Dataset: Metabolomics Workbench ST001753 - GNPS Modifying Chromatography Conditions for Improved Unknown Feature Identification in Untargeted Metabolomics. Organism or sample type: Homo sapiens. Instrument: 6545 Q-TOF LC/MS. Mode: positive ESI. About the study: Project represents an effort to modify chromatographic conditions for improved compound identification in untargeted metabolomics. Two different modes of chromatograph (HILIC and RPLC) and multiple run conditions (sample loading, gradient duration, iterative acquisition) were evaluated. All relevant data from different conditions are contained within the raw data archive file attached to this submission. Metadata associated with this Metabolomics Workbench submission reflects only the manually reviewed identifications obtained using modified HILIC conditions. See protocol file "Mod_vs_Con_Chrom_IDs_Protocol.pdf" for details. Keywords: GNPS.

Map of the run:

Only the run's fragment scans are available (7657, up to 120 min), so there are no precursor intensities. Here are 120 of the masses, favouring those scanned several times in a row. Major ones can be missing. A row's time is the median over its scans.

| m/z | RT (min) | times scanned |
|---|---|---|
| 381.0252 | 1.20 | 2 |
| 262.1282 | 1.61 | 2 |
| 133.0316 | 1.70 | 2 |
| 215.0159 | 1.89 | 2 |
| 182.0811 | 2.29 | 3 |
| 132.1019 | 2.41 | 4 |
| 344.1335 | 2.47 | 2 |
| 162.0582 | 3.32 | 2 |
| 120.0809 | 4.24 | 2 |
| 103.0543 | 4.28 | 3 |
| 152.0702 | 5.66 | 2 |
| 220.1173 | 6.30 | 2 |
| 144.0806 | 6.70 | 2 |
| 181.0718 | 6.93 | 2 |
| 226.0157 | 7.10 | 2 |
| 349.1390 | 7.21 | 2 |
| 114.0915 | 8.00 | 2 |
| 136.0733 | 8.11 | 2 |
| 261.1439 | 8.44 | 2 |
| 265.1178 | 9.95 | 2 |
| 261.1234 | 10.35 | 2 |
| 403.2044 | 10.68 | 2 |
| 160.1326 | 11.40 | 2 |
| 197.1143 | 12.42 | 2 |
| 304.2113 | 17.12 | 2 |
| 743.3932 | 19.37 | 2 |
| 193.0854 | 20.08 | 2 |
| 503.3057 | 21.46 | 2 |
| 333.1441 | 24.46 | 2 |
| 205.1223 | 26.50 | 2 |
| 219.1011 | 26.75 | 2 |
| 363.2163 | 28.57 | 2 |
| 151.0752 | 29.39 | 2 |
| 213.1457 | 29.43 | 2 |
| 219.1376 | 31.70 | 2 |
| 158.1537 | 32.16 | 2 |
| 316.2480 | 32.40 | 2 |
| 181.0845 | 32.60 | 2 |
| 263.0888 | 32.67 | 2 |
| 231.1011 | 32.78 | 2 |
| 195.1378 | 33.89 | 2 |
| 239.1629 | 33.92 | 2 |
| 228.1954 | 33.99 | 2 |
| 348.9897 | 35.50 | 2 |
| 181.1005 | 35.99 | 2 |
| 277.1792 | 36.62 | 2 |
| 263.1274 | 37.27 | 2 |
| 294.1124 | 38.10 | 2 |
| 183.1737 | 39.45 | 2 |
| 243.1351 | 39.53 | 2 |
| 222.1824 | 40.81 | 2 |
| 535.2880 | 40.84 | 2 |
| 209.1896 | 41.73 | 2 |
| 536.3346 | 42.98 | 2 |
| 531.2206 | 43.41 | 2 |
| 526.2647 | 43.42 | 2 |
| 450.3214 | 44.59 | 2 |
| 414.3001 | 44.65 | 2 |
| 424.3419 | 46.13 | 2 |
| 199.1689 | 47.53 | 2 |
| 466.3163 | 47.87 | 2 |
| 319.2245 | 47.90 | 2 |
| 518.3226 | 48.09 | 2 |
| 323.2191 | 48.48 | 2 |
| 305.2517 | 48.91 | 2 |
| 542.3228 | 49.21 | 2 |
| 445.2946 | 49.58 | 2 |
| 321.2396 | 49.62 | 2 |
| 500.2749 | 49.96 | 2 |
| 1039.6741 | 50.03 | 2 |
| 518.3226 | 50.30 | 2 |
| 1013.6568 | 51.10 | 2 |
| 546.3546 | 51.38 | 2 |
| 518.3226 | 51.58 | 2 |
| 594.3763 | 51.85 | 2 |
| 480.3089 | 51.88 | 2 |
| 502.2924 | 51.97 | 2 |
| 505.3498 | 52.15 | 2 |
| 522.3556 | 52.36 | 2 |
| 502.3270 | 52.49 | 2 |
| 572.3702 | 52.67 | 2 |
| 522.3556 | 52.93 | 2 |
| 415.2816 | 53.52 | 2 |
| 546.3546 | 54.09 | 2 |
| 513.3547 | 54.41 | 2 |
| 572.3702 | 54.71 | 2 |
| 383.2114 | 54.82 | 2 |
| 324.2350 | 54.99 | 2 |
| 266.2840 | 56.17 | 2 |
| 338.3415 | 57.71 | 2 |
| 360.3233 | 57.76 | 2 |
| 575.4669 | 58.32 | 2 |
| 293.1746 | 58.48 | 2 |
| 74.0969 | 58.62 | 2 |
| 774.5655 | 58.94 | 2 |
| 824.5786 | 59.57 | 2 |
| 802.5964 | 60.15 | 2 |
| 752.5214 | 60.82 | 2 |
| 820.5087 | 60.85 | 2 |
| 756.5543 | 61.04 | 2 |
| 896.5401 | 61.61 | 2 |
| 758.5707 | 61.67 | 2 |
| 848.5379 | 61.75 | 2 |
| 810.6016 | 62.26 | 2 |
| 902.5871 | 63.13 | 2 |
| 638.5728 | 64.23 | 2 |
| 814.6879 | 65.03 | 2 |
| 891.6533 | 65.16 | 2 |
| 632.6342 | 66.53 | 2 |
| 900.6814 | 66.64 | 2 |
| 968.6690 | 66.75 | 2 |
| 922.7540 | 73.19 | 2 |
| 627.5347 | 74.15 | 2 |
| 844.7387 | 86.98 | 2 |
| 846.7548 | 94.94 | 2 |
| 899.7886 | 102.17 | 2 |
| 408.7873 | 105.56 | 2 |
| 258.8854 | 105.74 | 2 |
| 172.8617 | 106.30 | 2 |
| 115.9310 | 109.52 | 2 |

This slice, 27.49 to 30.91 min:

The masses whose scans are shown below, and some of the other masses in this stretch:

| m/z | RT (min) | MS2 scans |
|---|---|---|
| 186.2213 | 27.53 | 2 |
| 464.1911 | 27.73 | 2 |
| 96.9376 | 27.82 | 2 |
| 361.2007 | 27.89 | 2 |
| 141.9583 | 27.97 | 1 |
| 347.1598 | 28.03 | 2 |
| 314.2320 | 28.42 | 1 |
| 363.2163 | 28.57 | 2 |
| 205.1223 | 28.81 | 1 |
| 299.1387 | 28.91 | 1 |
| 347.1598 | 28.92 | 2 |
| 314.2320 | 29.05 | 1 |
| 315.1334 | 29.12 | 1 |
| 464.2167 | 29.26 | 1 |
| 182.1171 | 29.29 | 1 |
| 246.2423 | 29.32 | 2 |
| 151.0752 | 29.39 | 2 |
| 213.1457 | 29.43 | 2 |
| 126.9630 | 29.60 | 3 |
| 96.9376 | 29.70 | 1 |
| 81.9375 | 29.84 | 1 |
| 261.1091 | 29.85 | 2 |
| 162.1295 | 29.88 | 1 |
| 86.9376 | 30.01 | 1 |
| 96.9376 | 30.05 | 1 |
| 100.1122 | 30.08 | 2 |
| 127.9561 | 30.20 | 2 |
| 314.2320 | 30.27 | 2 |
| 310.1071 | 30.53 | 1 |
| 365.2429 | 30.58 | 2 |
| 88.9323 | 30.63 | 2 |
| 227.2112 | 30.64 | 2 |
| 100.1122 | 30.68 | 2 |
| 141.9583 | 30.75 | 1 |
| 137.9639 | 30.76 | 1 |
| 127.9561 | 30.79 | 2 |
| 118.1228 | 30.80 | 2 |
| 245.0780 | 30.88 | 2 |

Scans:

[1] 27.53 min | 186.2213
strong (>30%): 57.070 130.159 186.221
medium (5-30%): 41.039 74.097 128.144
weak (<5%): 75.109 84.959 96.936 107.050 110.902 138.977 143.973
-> Ion formula C12H28N+; adduct and structure open. (p = 1.00).
Peak assignments:
- 41.039: C3H5+
- 57.070: C4H9+ (C8H19N lost)
- 74.097: C4H12N+ (C8H16 lost)
- 128.144: C8H18N+ (C4H10 lost)
- 130.159: C8H20N+ (C4H8 lost)
- 186.221: C12H28N+ (precursor)

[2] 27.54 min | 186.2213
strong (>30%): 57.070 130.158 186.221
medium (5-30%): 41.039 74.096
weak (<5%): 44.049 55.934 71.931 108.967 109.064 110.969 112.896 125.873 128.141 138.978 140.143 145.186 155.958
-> Ion formula C12H28N+; adduct and structure open. (p = 1.00). Class: Organonitrogen compounds.
Peak assignments:
- 41.039: C3H5+
- 57.070: C4H9+ (C8H19N lost)
- 74.096: C4H12N+ (C8H16 lost)
- 130.158: C8H20N+ (C4H8 lost)
- 186.221: C12H28N+ (precursor)

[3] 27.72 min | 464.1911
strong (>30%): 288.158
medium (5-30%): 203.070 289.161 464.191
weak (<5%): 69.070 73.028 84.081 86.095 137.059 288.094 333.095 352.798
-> Likely formula C23H29NO9 ([M+H]+, ion C23H30NO9+). (p = 0.97). Class: Organooxygen compounds.
Chance of each structure for C23H29NO9 [M+H]+:
- COc1cc(C=CC=CC(=O)N2CCCCC2)ccc1OC1OC(C(=O)O)C(O)C(O)C1O (in silico) 21%
- COc1ccc(C=CC=CC(=O)N2CCCCC2)cc1OC1OC(C(=O)O)C(O)C(O)C1O (in silico) 3%
- not listed 76%
Peak assignments:
- 137.059: C8H9O2+
- 203.070: C12H11O3+
- 288.158: C17H22NO3+ (C6H8O6 lost)
- 464.191: C23H30NO9+ (precursor)

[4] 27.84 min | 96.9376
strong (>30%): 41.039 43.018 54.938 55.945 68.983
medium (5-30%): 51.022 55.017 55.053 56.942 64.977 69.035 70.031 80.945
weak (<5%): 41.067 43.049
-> Likely inorganic or metal-containing ion. (p = 0.80)

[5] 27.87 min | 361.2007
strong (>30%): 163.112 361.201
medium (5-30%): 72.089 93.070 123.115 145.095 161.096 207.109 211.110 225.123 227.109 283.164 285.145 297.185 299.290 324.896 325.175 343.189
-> Ion formula C21H29O5+; adduct and structure open.

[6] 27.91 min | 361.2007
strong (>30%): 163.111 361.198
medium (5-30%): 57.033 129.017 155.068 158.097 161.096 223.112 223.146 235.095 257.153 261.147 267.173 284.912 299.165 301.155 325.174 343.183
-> Ion formula C21H29O5+; adduct and structure open. (p = 0.98).
Peak assignments:
- 57.033: C3H5O+
- 129.017: C5H5O4+
- 161.096: C11H13O+
- 163.111: C11H15O+ (C10H14O4 lost)
- 235.095: C13H15O4+ (C8H14O lost)
- 257.153: C17H21O2+ (C4H8O3 lost)
- 261.147: C16H21O3+ (C5H8O2 lost)
- 267.173: C19H23O+ (C2H6O4 lost)
- 299.165: C19H23O3+ (C2H6O2 lost)
- 361.198: C21H29O5+ (precursor)

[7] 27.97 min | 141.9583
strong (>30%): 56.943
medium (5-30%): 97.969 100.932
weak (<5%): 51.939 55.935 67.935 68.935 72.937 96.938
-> Likely inorganic or metal-containing ion. (p = 0.80)

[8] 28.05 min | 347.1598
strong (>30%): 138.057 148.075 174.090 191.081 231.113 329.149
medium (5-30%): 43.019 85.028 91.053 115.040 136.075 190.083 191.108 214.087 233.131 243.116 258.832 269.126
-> Likely formula C18H22N2O5 ([M+H]+, ion C18H23N2O5+). (p = 0.77).
Chance of each structure for C18H22N2O5 [M+H]+:
- CCC(=O)NCCc1cn(C(=O)CCC(=O)O)c2ccc(OC)cc12 11%
- CC(=O)N1C(=O)COCC1C(O)c1ccc(NC(=O)C2CCC2)cc1 6%
- not listed 83%
Peak assignments:
- 43.019: C2H3O+
- 85.028: C4H5O2+
- 115.040: C5H7O3+
- 136.075: C8H10NO+
- 148.075: C9H10NO+ (C9H13NO4 lost)
- 174.090: C11H12NO+ (C7H11NO4 lost)
- 191.081: C10H11N2O2+ (C8H12O3 lost)
- 214.087: C13H12NO2+ (C5H11NO3 lost)
- 231.113: C13H15N2O2+ (C5H8O3 lost)
- 269.126: C16H17N2O2+ (C2H6O3 lost)
- 329.149: C18H21N2O4+ (H2O lost)

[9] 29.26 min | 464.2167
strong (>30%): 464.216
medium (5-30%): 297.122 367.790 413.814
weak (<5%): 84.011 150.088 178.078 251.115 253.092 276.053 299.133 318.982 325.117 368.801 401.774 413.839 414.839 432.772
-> Best ion formula, uncertain: C26H30N3O5+. This scan alone may not settle the call. (p = 0.74).
Peak assignments:
- 178.078: C14H10+•
- 251.115: C13H17NO4+•
- 297.122: C17H17N2O3+ (C9H13NO2 lost)
- 325.117: C18H17N2O4+ (C8H13NO lost)
- 464.216: C26H30N3O5+ (precursor)

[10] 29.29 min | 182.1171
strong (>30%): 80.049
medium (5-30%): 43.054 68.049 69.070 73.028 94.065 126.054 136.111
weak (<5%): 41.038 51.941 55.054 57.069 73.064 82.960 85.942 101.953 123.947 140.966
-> [M+H]+ of C10H15NO2; best candidate, uncertain: 4-methyl-2-(1h-pyrrol-1-yl)pentanoic acid, CC(C)CC(C(=O)O)n1cccc1. (p = 0.69). Class: Carboxylic acids and derivatives.
Chance of each structure for C10H15NO2 [M+H]+:
- 4-methyl-2-(1h-pyrrol-1-yl)pentanoic acid, CC(C)CC(C(=O)O)n1cccc1 69%
- 3-methyl-2-(pyrrol-1-ylmethyl)butanoic acid, CC(C)C(Cn1cccc1)C(=O)O 3%
- not listed 28%
Peak assignments:
- 41.038: C3H5+ (C7H11NO2 lost)
- 43.054: C3H7+ (C7H9NO2 lost)
- 68.049: C4H6N+ (C6H10O2 lost)
- 69.070: C5H9+ (C5H7NO2 lost)
- 73.028: C3H5O2+ (C7H11N lost)
- 80.049: C5H6N+ (C5H10O2 lost)
- 94.065: C6H8N+ (C4H8O2 lost)
- 126.054: C6H8NO2+ (C4H8 lost)
- 136.111: C9H14N+ (CH2O2 lost)

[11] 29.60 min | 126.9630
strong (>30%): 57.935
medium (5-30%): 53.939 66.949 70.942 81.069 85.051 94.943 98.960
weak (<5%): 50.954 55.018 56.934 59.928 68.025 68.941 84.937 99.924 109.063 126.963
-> Likely inorganic or metal-containing ion. (p = 0.80)

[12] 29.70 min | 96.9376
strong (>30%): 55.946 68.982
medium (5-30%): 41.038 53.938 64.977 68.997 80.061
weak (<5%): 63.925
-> Likely inorganic or metal-containing ion. (p = 0.80)

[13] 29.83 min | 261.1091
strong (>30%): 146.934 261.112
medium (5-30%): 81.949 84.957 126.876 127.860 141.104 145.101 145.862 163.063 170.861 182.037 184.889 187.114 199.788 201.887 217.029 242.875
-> Fragments with one fitting formula: 145.101 C11H13+. No confident formula. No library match.

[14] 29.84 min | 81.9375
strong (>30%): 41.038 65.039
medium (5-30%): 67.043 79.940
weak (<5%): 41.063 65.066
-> No confident formula. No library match.

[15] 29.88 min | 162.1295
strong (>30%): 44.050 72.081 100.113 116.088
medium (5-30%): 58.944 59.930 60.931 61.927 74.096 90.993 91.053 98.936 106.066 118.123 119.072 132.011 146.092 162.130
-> Precursor loses C2H6O to 116.088, C4H8 to 106.066. Fragments with one fitting formula: 74.096 C4H12N+, 72.081 C4H10N+, 44.050 C2H6N+. No confident formula. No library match.

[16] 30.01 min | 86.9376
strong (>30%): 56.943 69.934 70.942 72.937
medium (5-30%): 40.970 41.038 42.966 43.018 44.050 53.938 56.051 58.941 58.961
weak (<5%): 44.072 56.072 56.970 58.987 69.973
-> No confident formula. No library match.

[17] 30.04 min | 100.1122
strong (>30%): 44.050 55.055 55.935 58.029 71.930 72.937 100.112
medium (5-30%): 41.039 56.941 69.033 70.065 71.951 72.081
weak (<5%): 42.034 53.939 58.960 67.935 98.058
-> Likely formula C6H13N ([M+H]+, ion C6H14N+).

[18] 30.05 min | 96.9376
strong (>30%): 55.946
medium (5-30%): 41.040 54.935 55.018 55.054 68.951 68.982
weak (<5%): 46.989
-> Likely inorganic or metal-containing ion. (p = 0.80)

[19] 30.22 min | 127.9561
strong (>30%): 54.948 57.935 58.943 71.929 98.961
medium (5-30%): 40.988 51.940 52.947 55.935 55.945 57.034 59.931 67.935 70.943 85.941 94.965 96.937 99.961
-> Likely inorganic or metal-containing ion. (p = 0.80)

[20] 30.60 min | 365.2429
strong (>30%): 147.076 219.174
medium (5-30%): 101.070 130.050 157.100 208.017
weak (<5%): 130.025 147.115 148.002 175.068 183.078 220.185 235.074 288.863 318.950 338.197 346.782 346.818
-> Likely formula C20H32N2O4 ([M+H]+, ion C20H33N2O4+). (p = 0.95). Class: Carboxylic acids and derivatives.
Chance of each structure for C20H32N2O4 [M+H]+:
- CC(C)(C)c1cc(CNC(CCC(N)=O)C(=O)O)cc(C(C)(C)C)c1O (in silico) 22%
- not listed 78%
Peak assignments:
- 101.070: C4H9N2O+
- 130.050: C5H8NO3+
- 147.076: C5H11N2O3+
- 157.100: C12H13+
- 219.174: C15H23O+ (C5H10N2O3 lost)

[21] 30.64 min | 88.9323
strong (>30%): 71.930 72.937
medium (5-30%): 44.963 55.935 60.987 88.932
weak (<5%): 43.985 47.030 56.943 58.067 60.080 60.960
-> Likely inorganic or metal-containing ion. (p = 0.80)

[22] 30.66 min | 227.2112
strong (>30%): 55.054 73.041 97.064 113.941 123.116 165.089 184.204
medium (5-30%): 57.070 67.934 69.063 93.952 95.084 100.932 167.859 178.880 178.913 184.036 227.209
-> Best ion formula, uncertain: C13H27N2O+. Much of the strong signal is not assigned to this ion.

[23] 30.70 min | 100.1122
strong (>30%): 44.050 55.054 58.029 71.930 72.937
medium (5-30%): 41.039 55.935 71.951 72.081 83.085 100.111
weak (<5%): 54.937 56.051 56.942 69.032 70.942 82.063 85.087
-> Likely formula C6H13N ([M+H]+, ion C6H14N+). Much of the strong signal is not assigned to this ion.

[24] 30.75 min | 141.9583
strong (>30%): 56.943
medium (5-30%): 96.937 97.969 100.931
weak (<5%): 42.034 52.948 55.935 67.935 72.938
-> Likely inorganic or metal-containing ion. (p = 0.80)

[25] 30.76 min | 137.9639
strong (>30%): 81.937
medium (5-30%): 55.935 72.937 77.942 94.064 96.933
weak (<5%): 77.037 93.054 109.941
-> Likely inorganic or metal-containing ion. (p = 0.80)

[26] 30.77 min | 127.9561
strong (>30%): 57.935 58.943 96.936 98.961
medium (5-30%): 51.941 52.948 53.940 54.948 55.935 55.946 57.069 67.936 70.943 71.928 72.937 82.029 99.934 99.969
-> Likely inorganic or metal-containing ion. (p = 0.80)

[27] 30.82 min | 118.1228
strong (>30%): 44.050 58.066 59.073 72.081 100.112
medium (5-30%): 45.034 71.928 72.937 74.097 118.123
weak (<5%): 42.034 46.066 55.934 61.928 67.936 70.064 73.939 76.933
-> [M+H]+ of C6H15NO, probably N,N-Diethylethanolamine, CCN(CC)CCO. (p = 0.80). Class: Organonitrogen compounds.
Chance of each structure for C6H15NO [M+H]+:
- N,N-Diethylethanolamine, CCN(CC)CCO 80%
- not listed 20%
Peak assignments:
- 44.050: C2H6N+ (C4H10O lost)
- 45.034: C2H5O+ (C4H11N lost)
- 58.066: C3H8N+ (C3H8O lost)
- 72.081: C4H10N+ (C2H6O lost)
- 74.097: C4H12N+ (C2H4O lost)
- 100.112: C6H14N+ (H2O lost)
- 118.123: C6H16NO+ (precursor)

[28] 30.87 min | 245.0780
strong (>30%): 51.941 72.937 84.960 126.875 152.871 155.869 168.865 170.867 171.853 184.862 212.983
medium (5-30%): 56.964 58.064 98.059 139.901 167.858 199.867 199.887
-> Best ion formula, uncertain: C12H14NaO4+. Much of the strong signal is not assigned to this ion.

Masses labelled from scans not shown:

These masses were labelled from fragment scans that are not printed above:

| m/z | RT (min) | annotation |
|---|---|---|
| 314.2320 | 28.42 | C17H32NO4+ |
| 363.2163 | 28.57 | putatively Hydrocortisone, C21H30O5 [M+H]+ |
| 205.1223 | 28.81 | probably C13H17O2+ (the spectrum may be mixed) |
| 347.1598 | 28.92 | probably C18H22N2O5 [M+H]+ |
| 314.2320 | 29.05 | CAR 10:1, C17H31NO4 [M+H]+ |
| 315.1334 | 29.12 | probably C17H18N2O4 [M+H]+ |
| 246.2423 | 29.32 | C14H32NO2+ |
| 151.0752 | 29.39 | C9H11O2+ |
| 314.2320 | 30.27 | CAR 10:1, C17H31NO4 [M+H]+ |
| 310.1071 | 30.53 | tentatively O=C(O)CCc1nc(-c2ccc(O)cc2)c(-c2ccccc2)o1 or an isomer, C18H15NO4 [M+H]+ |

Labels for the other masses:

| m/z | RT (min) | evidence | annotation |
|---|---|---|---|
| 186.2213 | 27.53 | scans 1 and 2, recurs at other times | C12H28N+ (perhaps background, or a peak's tail) |
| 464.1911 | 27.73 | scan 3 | probably C23H29NO9 [M+H]+ |
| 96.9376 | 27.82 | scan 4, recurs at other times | probably an inorganic or metal-containing ion (perhaps background, or a peak's tail) |
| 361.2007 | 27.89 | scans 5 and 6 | probably C21H29O5+ |
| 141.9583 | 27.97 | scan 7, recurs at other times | probably an inorganic or metal-containing ion (perhaps background, or a peak's tail) |
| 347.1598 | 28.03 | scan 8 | probably C18H22N2O5 [M+H]+ |
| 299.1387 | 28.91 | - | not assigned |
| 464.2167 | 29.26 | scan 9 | tentatively C26H30N3O5+ |
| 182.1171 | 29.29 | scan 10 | tentatively 4-methyl-2-(1h-pyrrol-1-yl)pentanoic acid, C10H15NO2 [M+H]+ |
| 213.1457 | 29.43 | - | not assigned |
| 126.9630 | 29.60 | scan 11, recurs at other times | probably an inorganic or metal-containing ion (perhaps background, or a peak's tail) |
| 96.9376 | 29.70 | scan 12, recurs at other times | probably an inorganic or metal-containing ion (perhaps background, or a peak's tail) |
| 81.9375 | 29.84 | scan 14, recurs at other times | not assigned (perhaps background, or a peak's tail) |
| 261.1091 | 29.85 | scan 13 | not assigned |
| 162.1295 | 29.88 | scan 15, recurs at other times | not assigned (perhaps background, or a peak's tail) |
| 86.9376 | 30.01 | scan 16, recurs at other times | not assigned (perhaps background, or a peak's tail) |
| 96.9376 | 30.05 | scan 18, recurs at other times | probably an inorganic or metal-containing ion (perhaps background, or a peak's tail) |
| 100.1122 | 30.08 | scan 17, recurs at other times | probably C6H13N [M+H]+ (perhaps background, or a peak's tail) |
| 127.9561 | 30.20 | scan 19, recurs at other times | probably an inorganic or metal-containing ion (perhaps background, or a peak's tail) |
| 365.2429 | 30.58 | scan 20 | probably C20H32N2O4 [M+H]+ |
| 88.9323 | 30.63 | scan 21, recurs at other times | probably an inorganic or metal-containing ion (perhaps background, or a peak's tail) |
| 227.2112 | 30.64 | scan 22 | tentatively C13H27N2O+ (the spectrum may be mixed) |
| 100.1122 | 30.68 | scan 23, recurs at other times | probably C6H13N [M+H]+ (the spectrum may be mixed) (perhaps background, or a peak's tail) |
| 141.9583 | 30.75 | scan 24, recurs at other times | probably an inorganic or metal-containing ion (perhaps background, or a peak's tail) |
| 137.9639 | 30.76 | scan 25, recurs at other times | probably an inorganic or metal-containing ion (perhaps background, or a peak's tail) |
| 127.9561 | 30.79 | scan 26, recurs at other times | probably an inorganic or metal-containing ion (perhaps background, or a peak's tail) |
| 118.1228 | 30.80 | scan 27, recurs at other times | likely N,N-Diethylethanolamine, C6H15NO [M+H]+, usually a lab contaminant (perhaps background, or a peak's tail) |
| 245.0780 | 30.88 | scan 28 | tentatively C12H14NaO4+ (the spectrum may be mixed) |